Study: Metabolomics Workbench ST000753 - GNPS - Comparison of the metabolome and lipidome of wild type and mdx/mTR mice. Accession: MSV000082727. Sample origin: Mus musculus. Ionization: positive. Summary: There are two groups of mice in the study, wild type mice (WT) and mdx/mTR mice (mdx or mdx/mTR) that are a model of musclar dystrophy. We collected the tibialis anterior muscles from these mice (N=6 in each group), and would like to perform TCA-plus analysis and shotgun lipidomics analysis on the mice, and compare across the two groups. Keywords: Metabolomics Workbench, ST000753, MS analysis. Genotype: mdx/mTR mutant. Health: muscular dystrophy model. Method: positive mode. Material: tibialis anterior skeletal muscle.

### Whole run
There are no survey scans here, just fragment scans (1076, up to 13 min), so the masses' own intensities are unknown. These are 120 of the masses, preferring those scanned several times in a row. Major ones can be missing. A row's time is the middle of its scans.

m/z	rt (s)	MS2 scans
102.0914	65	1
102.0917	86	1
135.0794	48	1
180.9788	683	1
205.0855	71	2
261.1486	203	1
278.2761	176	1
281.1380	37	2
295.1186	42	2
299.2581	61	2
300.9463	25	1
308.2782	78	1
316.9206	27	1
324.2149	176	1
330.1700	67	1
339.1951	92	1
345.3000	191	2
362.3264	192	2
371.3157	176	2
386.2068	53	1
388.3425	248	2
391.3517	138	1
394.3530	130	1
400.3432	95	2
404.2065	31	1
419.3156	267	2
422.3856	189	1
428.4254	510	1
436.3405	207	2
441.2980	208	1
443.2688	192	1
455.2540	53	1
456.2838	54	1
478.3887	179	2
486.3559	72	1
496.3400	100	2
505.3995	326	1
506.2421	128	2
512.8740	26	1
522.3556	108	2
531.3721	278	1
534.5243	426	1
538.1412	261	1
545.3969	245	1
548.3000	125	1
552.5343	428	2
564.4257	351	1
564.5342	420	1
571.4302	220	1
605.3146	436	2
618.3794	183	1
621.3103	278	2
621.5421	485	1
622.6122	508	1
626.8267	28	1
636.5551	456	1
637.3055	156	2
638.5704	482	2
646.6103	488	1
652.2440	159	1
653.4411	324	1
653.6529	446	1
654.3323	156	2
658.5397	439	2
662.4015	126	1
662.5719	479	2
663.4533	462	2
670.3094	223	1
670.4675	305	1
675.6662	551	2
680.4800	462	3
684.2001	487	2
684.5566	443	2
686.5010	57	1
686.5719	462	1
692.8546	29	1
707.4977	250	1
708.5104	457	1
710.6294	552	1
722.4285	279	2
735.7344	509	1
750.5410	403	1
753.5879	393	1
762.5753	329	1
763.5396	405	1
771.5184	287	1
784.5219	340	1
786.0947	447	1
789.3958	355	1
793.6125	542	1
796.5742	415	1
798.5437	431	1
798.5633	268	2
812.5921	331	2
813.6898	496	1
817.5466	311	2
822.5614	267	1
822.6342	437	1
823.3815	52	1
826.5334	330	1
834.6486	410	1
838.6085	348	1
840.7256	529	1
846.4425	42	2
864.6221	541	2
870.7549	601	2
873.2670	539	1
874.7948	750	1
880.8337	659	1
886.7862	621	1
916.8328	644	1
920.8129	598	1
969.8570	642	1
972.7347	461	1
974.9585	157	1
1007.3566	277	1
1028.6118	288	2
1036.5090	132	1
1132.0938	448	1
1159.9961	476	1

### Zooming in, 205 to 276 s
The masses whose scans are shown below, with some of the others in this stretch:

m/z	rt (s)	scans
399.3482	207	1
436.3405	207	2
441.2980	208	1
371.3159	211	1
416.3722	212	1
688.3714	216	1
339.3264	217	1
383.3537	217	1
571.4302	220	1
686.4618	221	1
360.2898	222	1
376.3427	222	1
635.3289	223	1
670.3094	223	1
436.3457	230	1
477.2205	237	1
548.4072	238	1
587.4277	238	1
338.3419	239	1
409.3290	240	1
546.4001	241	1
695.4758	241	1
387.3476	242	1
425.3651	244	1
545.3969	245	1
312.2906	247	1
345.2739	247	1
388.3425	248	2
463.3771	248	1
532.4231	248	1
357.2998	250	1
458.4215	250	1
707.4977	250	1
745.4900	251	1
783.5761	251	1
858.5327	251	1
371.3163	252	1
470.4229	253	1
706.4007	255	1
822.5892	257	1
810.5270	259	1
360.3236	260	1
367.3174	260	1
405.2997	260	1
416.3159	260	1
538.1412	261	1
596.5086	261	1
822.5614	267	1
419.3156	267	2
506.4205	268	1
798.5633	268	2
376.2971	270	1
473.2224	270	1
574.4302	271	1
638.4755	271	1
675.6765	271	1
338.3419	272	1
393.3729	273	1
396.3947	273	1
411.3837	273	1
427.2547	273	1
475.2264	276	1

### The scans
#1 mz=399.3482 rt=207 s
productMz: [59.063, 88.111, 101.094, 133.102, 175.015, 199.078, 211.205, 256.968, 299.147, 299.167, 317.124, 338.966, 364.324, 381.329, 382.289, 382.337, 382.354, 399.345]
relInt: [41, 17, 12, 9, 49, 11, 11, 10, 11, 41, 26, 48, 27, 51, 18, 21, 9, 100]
By mass alone: 133.102 C10H13+.

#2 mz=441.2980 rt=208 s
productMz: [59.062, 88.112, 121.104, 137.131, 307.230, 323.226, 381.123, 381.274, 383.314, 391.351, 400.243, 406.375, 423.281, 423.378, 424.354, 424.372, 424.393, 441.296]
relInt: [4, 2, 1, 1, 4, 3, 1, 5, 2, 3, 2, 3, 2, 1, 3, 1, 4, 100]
By mass alone: 88.112 C5H14N+.

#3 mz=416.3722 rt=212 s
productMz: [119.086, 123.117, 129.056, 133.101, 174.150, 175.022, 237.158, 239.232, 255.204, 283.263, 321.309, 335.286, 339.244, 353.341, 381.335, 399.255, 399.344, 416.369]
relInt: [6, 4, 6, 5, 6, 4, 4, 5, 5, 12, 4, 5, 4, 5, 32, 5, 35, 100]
Neutral losses: NH3 to 399.344, H2O + NH3 to 381.335. Tentative formulas, best first: C24H50NO4+ 0.85. Under C24H50NO4+: assigned product ions: 399.344 C24H47O4+, 381.335 C24H45O3+, 353.341 C23H45O2+, 283.263 C18H35O2+, 133.101 C10H13+, 123.117 C9H15+, 119.086 C9H11+.

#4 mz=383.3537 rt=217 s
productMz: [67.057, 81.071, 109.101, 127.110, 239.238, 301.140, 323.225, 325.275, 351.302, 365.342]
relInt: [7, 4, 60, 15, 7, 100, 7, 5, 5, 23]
Tentative composition C24H47O3+.

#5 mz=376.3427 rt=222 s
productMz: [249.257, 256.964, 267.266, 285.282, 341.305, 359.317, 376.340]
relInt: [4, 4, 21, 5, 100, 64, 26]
Ion C21H46NO4+, likely [M+NH4]+ of C21H42O4; structure open. (p = 1.00).
Peak assignments: m/z 249.257 C18H33+; m/z 267.266 C18H35O+; m/z 341.305 C21H41O3+ (loss of H2O + NH3); m/z 359.317 C21H43O4+ (loss of NH3); m/z 376.340 C21H46NO4+ precursor

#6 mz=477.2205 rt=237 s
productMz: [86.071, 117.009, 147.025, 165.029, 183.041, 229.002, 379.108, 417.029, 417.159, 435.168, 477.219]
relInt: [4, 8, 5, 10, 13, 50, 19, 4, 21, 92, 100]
Tentative composition C22H39O7P2+. (p = 0.74).
Peak assignments: m/z 229.002 C5H11O6P2+; m/z 379.108 C15H25O7P2+ (loss of C7H14); m/z 417.159 C19H31O6P2+ (loss of C3H8O); m/z 435.168 C19H33O7P2+ (loss of C3H6); m/z 477.219 C22H39O7P2+ precursor

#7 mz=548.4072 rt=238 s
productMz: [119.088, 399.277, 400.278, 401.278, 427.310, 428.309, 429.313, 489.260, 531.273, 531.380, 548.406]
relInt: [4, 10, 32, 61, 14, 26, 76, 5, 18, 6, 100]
Tentative composition C29H56NO8+. The selected precursor is its M+2 isotope peak.

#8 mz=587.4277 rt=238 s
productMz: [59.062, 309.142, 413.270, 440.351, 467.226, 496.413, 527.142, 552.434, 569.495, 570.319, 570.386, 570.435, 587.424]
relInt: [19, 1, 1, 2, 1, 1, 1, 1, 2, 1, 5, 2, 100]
Tentative composition C31H59N2O8+. This ion alone may not settle the call.

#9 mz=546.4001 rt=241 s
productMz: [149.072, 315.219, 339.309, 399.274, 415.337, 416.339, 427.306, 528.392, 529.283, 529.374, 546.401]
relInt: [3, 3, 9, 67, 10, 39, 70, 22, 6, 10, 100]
Ion formula C29H56NO8+; adduct and structure open. (p = 0.96).
Peak assignments: m/z 399.274 C22H39O6+ (loss of C7H17NO2); m/z 416.339 C23H46NO5+ (loss of C6H10O3); m/z 427.306 C24H43O6+ (loss of C5H13NO2); m/z 528.392 C29H54NO7+ (loss of H2O); m/z 529.374 C29H53O8+ (loss of NH3); m/z 546.401 C29H56NO8+ precursor

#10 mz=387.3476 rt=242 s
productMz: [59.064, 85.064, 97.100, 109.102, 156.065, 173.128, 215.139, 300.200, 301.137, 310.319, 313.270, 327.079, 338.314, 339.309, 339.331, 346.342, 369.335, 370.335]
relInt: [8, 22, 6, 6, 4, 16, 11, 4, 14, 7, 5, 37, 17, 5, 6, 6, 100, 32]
Ion C23H47O4+, likely [M+H]+ of C23H46O4; structure open.

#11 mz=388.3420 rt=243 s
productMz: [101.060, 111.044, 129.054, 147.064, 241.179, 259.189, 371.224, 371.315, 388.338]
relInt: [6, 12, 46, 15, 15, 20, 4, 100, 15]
Ion formula C22H46NO4+; adduct and structure open. (p = 1.00). Likely class: Fatty Acyls.
Peak assignments: m/z 101.060 C5H9O2+; m/z 111.044 C6H7O2+; m/z 129.054 C6H9O3+; m/z 147.064 C6H11O4+; m/z 259.189 C14H27O4+ (loss of C8H19N); m/z 371.315 C22H43O4+ (loss of NH3); m/z 388.338 C22H46NO4+ precursor

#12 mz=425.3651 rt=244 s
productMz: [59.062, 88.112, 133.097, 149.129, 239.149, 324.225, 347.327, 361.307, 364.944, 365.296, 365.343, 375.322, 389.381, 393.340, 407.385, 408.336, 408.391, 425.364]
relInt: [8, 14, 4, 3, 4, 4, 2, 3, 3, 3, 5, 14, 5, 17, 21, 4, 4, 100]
Neutral losses: CH4O to 393.340, C2H4O2 to 365.343. By mass alone: 88.112 C5H14N+.

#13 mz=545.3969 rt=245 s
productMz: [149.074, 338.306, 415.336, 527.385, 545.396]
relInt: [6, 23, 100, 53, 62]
Ion C29H57N2O5S+, likely [M+H]+ of C29H56N2O5S; structure open. (p = 0.94). Likely class: Fatty Acyls.
Peak assignments: m/z 149.074 C5H13N2OS+; m/z 338.306 C21H40NO2+; m/z 415.336 C23H47N2O2S+ (loss of C6H10O3); m/z 527.385 C29H55N2O4S+ (loss of H2O); m/z 545.396 C29H57N2O5S+ precursor
Possible structures for C29H56N2O5S [M+H]+ (probability): CCCCCCCCCCCCCCCCCC(=O)SCCNC(=O)CCNC(=O)C(O)C(C)(C)CO (in silico), p=17%; something else, p=83%

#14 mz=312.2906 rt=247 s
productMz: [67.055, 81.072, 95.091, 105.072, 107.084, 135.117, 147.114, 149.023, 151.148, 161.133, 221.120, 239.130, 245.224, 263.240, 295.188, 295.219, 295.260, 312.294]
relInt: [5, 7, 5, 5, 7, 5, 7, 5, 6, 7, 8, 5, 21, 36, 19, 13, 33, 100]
By mass alone: 151.148 C11H19+.

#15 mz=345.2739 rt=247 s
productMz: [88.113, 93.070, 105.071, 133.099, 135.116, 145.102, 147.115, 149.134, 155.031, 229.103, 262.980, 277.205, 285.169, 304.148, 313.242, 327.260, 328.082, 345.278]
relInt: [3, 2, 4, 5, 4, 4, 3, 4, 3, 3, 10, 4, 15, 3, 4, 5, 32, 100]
By mass alone: 145.102 C11H13+, 135.116 C10H15+, 93.070 C7H9+.

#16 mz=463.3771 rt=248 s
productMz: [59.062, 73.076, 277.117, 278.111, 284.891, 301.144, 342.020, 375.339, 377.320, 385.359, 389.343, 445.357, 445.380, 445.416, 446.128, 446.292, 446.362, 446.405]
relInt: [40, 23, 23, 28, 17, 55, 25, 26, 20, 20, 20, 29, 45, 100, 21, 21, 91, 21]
By mass alone: 73.076 C3H9N2+.

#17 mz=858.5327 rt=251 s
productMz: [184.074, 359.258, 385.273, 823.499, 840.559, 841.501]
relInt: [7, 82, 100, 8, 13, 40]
Tentative composition C48H77NO10P+.
Peak assignments: m/z 184.074 C5H15NO4P+; m/z 359.258 C23H35O3+; m/z 841.501 C48H74O10P+ (loss of NH3)

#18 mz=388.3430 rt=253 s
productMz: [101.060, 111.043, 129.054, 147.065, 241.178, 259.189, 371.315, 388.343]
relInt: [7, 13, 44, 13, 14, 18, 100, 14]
Ion formula C22H46NO4+; adduct and structure open. (p = 1.00).
Peak assignments: m/z 101.060 C5H9O2+; m/z 111.043 C6H7O2+; m/z 129.054 C6H9O3+; m/z 147.065 C6H11O4+; m/z 259.189 C14H27O4+ (loss of C8H19N); m/z 371.315 C22H43O4+ (loss of NH3); m/z 388.343 C22H46NO4+ precursor

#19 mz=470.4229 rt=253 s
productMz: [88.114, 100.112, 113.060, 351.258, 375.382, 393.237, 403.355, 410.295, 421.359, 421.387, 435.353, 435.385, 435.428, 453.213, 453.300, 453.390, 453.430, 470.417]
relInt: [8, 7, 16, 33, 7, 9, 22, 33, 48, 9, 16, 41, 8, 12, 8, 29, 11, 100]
Neutral losses: H2O + NH3 to 435.385. By mass alone: 113.060 C6H9O2+, 100.112 C6H14N+.

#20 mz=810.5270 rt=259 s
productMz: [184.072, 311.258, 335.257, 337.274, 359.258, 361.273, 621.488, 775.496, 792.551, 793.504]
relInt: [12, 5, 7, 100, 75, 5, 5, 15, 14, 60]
Tentative composition C44H77NO10P+.
Peak assignments: m/z 184.072 C5H15NO4P+; m/z 311.258 C19H35O3+; m/z 335.257 C21H35O3+; m/z 337.274 C21H37O3+; m/z 359.258 C23H35O3+; m/z 361.273 C23H37O3+; m/z 793.504 C44H74O10P+ (loss of NH3)

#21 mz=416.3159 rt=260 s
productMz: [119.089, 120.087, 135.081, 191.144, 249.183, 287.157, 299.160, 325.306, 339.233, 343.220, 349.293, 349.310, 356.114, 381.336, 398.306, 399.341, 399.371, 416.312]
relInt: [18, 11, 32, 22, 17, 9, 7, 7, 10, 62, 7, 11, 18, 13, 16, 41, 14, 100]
Tentative composition C26H42NO3+.

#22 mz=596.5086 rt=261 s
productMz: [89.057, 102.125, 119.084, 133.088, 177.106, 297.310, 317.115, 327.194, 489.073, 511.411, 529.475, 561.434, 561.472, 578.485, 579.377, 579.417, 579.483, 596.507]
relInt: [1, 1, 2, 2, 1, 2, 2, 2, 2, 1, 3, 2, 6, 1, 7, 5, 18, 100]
Ion C32H70NO8+, likely [M+NH4]+ of C32H66O8; structure open.

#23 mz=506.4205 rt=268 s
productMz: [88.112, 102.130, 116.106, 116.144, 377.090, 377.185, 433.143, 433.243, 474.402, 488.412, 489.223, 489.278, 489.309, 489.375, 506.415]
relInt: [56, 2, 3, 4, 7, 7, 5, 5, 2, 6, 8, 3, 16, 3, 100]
Tentative formulas, best first: C31H56NO4+ 0.79. The first would be C31H55NO4 as [M+H]+. Under C31H56NO4+: assigned product ions: 488.412 C31H54NO3+, 116.144 C7H18N+, 116.106 C6H14NO+, 88.112 C5H14N+.

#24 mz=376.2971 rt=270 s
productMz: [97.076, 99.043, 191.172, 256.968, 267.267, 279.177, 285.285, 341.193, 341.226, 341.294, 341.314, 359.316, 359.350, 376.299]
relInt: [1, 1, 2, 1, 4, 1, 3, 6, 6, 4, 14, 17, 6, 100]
Ion formula C22H43KNO+; adduct and structure open. This ion alone may not settle the call.

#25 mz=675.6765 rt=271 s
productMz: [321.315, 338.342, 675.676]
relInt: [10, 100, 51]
Ion formula C44H87N2O2+; adduct and structure open. (p = 0.98). Likely class: Fatty Acyls.
Peak assignments: m/z 321.315 C22H41O+; m/z 338.342 C22H44NO+; m/z 675.676 C44H87N2O2+ precursor

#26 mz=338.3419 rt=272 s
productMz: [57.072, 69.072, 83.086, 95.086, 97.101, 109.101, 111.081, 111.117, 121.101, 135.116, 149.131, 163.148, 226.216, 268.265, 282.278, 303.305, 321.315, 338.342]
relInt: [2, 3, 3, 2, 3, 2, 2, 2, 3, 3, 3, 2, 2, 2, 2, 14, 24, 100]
Ion formula C22H44NO+; adduct and structure open. (p = 1.00). Likely class: Fatty Acyls.
Peak assignments: m/z 95.086 C7H11+; m/z 97.101 C7H13+; m/z 109.101 C8H13+; m/z 111.081 C7H11O+; m/z 111.117 C8H15+; m/z 121.101 C9H13+; m/z 135.116 C10H15+; m/z 163.148 C12H19+; m/z 226.216 C14H28NO+ (loss of C8H16); m/z 282.278 C18H36NO+ (loss of C4H8); m/z 303.305 C22H39+ (loss of H2O + NH3); m/z 321.315 C22H41O+ (loss of NH3); m/z 338.342 C22H44NO+ precursor

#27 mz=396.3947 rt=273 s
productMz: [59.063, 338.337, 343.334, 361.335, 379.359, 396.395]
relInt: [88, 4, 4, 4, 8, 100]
Tentative composition C24H50N3O+. This ion alone may not settle the call.

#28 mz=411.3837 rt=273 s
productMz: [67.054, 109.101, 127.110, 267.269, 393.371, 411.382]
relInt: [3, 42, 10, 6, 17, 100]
Ion formula C26H51O3+; adduct and structure open. (p = 1.00). Likely class: Fatty Acyls.
Peak assignments: m/z 67.054 C5H7+; m/z 109.101 C8H13+; m/z 267.269 C18H35O+ (loss of C8H16O2); m/z 393.371 C26H49O2+ (loss of H2O); m/z 411.382 C26H51O3+ precursor

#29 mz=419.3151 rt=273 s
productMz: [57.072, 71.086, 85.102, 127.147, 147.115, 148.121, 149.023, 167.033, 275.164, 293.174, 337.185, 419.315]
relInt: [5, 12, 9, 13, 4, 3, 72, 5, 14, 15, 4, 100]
[M+H]+ of C26H42O4; probably Diisononyl phthalate, CC(C)CCCCCCOC(=O)c1ccccc1C(=O)OCCCCCCC(C)C or a near isomer. (p = 0.75). Likely class: Benzene and substituted derivatives.
Peak assignments: m/z 71.086 C5H11+; m/z 85.102 C6H13+; m/z 127.147 C9H19+; m/z 149.023 C8H5O3+; m/z 167.033 C8H7O4+; m/z 275.164 C17H23O3+ (loss of C9H20O); m/z 293.174 C17H25O4+ (loss of C9H18); m/z 419.315 C26H43O4+ precursor

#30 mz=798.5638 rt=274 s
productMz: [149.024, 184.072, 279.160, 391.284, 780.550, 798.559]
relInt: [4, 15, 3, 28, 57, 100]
Ion C44H81NO9P+, likely [M+H]+ of C44H80NO9P; structure open. (p = 0.91). Likely class: Glycerophospholipids.
Peak assignments: m/z 149.024 C8H5O3+; m/z 184.072 C5H15NO4P+; m/z 279.160 C16H23O4+; m/z 391.284 C24H39O4+; m/z 780.550 C44H79NO8P+ (loss of H2O); m/z 798.559 C44H81NO9P+ precursor

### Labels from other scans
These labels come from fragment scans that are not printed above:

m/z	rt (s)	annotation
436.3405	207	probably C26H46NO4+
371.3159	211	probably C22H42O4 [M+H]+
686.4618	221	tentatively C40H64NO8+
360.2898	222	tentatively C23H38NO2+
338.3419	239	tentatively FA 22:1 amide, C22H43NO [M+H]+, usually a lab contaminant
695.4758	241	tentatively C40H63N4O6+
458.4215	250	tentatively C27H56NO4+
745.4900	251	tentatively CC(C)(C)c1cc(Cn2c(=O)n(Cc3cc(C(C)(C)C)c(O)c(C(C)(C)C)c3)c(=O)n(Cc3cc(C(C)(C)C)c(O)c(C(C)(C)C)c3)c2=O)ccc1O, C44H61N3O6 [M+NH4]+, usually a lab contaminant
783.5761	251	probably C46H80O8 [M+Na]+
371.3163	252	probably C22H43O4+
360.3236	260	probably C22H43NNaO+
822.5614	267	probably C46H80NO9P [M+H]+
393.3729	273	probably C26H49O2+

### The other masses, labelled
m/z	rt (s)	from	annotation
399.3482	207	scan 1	unassigned
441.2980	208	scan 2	unassigned
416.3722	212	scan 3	unassigned
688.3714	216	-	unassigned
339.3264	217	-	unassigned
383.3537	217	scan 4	tentatively C24H47O3+
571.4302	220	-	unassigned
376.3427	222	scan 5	probably C21H42O4 [M+NH4]+
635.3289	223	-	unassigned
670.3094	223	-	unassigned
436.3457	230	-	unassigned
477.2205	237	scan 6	tentatively C22H39O7P2+
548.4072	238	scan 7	perhaps an isotope peak of C29H56NO8+
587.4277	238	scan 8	tentatively C31H59N2O8+
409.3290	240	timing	probably [M+Na]+ of the molecule that gives 387.3476 (C23H46O4)
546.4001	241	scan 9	C29H56NO8+
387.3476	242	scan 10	probably C23H46O4 [M+H]+
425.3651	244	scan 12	unassigned
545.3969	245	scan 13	probably C29H56N2O5S [M+H]+
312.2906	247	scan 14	unassigned
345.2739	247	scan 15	unassigned
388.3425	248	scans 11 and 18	C22H46NO4+
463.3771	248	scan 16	unassigned
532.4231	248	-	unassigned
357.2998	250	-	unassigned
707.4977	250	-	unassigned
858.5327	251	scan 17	tentatively C48H77NO10P+
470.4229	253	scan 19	unassigned
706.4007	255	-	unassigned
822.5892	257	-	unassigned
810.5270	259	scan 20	tentatively C44H77NO10P+
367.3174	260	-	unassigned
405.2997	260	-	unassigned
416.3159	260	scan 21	tentatively C26H42NO3+
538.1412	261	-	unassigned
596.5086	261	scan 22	probably C32H66O8 [M+NH4]+
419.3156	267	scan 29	likely Diisononyl phthalate or an isomer, C26H42O4 [M+H]+, usually a lab contaminant
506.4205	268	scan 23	unassigned
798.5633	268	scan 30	probably C44H80NO9P [M+H]+
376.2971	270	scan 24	probably C22H43KNO+
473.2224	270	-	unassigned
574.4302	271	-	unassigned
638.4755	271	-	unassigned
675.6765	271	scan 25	C44H87N2O2+
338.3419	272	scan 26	C22H44NO+
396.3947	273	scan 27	tentatively C24H50N3O+
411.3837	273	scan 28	C26H51O3+
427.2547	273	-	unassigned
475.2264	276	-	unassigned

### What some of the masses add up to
- At 242 s, 2 masses probably come from one molecule, C23H46O4: 387.3476 [M+H]+ and 409.3290 [M+Na]+.